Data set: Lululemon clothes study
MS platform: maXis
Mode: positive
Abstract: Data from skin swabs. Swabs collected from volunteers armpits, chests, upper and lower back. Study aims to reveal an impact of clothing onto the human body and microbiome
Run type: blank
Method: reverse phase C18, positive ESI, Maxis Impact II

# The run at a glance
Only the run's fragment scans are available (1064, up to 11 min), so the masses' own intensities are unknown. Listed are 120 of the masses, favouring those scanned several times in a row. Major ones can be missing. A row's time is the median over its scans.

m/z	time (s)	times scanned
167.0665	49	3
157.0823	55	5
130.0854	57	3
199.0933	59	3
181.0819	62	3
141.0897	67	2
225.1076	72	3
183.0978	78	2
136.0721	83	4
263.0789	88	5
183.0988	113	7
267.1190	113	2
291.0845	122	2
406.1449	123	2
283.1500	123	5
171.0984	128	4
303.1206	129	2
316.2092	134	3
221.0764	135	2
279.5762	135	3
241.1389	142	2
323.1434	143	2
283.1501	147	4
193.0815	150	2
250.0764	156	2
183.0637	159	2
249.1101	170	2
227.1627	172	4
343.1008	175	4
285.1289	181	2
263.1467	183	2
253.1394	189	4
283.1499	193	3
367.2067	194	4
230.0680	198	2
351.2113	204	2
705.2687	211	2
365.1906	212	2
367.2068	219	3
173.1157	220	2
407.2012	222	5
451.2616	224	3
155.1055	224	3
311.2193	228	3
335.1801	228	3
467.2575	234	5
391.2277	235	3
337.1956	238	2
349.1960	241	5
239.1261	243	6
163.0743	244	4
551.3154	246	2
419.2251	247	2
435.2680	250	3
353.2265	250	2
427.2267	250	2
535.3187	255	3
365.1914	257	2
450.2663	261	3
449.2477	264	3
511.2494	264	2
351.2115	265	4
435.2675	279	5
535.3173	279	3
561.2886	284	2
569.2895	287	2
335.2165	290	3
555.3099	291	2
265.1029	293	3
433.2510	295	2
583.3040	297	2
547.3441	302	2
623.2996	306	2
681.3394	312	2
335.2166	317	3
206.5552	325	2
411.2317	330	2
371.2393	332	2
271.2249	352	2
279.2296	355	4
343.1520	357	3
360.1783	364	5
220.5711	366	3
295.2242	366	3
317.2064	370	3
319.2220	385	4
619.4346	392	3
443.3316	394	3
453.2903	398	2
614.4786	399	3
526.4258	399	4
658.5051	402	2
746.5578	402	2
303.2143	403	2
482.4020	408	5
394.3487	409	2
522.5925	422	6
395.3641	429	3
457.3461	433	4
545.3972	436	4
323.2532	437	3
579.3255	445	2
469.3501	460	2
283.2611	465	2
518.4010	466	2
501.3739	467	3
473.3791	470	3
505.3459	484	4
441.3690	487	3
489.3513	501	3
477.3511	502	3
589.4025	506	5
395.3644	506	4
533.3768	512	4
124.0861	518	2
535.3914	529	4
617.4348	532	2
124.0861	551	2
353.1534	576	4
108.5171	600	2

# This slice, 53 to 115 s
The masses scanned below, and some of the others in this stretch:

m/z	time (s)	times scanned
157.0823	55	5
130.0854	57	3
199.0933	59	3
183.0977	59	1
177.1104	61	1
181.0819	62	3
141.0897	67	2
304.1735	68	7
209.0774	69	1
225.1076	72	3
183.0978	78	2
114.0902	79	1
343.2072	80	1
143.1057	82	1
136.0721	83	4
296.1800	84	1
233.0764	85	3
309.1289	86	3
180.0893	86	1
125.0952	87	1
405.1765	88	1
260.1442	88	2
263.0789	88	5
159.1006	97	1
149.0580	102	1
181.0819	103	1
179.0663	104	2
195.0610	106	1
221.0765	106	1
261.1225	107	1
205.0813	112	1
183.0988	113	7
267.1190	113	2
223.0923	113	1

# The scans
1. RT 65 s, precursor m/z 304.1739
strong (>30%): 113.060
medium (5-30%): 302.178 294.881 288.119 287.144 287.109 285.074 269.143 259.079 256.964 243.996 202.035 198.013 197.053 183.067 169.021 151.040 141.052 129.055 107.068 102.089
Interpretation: Best ion formula, uncertain: C14H26NO6+. A better scan would help confirm this.

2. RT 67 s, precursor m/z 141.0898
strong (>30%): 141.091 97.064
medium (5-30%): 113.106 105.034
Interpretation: Ion formula C8H13O2+; adduct and structure open. A better scan would help confirm this.

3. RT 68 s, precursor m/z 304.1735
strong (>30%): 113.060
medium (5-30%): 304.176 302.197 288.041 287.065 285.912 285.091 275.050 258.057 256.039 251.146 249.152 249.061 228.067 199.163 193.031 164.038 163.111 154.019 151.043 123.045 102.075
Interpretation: Best ion formula, uncertain: C14H26NO6+. A better scan would help confirm this.

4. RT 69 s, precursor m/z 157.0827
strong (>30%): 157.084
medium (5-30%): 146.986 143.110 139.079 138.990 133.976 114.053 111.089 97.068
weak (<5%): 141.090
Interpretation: Best ion formula, uncertain: C6H14NaO3+. A better scan would help confirm this.

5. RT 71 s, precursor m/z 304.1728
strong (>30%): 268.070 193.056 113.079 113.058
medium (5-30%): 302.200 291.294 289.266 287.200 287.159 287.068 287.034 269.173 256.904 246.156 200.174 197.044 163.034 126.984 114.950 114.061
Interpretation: Best ion formula, uncertain: C14H26NO6+. A better scan would help confirm this. Much of the strong signal is not assigned to this ion.

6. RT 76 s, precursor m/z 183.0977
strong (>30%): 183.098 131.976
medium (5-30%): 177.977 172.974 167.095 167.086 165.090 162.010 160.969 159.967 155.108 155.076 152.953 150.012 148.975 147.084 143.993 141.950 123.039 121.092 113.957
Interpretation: Likely inorganic or metal-containing ion. A better scan would help confirm this.

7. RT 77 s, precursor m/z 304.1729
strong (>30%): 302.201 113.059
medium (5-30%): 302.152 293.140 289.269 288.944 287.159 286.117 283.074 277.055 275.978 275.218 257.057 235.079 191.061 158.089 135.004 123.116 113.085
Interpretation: Best ion formula, uncertain: C14H26NO6+. A better scan would help confirm this. Much of the strong signal is not assigned to this ion.

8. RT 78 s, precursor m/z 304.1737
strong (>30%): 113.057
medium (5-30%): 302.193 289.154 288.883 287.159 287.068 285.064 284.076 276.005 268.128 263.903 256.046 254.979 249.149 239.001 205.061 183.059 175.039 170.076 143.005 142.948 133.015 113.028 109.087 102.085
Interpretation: Best ion formula, uncertain: C14H26NO6+. A better scan would help confirm this. Much of the strong signal is not assigned to this ion.

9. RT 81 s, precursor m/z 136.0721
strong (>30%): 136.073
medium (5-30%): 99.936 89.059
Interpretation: Best ion formula, uncertain: C3H10N3O3+. A better scan would help confirm this.

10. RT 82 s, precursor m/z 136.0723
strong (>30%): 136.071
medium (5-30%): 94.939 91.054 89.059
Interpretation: Best ion formula, uncertain: C3H10N3O3+. A better scan would help confirm this.

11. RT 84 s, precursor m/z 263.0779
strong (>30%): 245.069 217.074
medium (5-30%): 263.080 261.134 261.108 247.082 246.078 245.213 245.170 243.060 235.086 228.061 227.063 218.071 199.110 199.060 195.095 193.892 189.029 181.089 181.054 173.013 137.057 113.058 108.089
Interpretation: Losses from the precursor: H2O to 245.069, CH2O2 to 217.074, CH2O2 + H2O to 199.060. Candidate ion formulas, none certain: C9H16N2O5P+ 0.35.

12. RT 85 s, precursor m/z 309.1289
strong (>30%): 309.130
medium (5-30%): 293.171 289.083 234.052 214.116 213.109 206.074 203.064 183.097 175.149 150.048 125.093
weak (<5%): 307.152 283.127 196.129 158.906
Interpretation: Ion formula C14H22NaO6+; adduct and structure open. Another ion of the same compound would help confirm this.

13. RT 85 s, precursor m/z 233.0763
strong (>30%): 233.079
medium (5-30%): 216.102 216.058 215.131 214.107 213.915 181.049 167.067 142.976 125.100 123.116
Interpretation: Best ion formula, uncertain: C11H14NaO4+. A better scan would help confirm this.

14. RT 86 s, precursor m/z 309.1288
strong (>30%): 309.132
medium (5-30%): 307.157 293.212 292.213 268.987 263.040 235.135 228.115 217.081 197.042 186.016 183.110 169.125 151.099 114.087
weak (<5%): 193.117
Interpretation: Best ion formula, uncertain: C14H22NaO6+. Another ion of the same compound would help confirm this.

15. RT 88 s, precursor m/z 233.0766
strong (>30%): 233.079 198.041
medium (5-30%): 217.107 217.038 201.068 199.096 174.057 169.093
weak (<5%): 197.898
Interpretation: Best ion formula, uncertain: C11H14NaO4+. A better scan would help confirm this.

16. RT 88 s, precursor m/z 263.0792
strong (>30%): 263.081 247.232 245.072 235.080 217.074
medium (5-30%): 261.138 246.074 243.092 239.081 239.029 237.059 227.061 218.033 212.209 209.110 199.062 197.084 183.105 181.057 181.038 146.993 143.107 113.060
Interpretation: Losses from the precursor: CH2O2 to 217.074, CH2O2 + H2O to 199.062.

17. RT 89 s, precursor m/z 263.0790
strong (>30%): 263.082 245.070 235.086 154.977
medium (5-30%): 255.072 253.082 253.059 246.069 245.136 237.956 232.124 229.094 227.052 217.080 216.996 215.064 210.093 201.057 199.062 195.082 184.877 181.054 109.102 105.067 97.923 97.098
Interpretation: Losses from the precursor: H2O to 245.070, CO to 235.086, CH2O2 + H2O to 199.062. Candidate ion formulas, none certain: C9H16N2O5P+ 0.52. The first would be C9H15N2O5P as [M+H]+. If C9H16N2O5P+: peaks explained: 245.070 C9H14N2O4P+, 235.086 C8H16N2O4P+, 109.102 C8H13+, 105.067 C3H9N2O2+.

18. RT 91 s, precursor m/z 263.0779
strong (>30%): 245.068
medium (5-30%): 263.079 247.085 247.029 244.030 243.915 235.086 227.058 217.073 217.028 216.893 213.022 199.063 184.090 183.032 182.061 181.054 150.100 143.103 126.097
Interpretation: Losses from the precursor: H2O to 245.068, 2 H2O to 227.058, CH2O2 to 217.073, CH2O2 + H2O to 199.063. Candidate ion formulas, none certain: C9H16N2O5P+ 0.20; C14H12N2NaO2+ 0.08.

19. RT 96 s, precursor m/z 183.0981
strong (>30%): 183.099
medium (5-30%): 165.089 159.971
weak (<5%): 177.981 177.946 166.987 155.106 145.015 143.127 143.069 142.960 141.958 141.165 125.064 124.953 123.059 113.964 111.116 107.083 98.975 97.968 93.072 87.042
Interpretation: Best ion formula, uncertain: C8H16NaO3+. A better scan would help confirm this.

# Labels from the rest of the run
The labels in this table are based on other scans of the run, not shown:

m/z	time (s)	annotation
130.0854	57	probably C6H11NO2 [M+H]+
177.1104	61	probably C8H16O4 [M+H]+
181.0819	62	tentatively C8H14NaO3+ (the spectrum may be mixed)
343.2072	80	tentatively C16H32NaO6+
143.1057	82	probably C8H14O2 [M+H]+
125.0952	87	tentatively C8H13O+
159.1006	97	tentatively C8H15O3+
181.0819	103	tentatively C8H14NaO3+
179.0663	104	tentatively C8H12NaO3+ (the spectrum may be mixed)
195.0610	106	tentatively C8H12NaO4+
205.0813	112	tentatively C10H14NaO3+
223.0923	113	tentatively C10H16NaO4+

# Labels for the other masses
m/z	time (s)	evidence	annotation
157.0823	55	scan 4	tentatively C6H14NaO3+
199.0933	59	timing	probably [M+Na]+ of the molecule that gives 177.1104 (C8H16O4)
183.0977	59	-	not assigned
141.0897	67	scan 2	probably C8H13O2+
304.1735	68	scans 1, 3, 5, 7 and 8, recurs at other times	tentatively C14H26NO6+ (perhaps background, or a peak's tail)
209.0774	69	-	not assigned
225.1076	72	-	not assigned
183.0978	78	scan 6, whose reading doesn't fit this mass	not assigned
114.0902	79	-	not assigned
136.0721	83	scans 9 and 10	tentatively C3H10N3O3+
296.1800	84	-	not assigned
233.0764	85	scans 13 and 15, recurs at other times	tentatively C11H14NaO4+ (perhaps background, or a peak's tail)
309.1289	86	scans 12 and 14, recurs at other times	probably C14H22NaO6+ (perhaps background, or a peak's tail)
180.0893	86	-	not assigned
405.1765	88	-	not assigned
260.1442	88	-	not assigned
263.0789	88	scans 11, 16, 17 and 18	not assigned
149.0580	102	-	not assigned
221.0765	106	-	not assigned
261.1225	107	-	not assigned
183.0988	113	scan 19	tentatively C8H16NaO3+
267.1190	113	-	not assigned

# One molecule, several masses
- At 61 s, 2 masses probably come from one molecule, C8H16O4: 177.1104 [M+H]+ and 199.0933 [M+Na]+.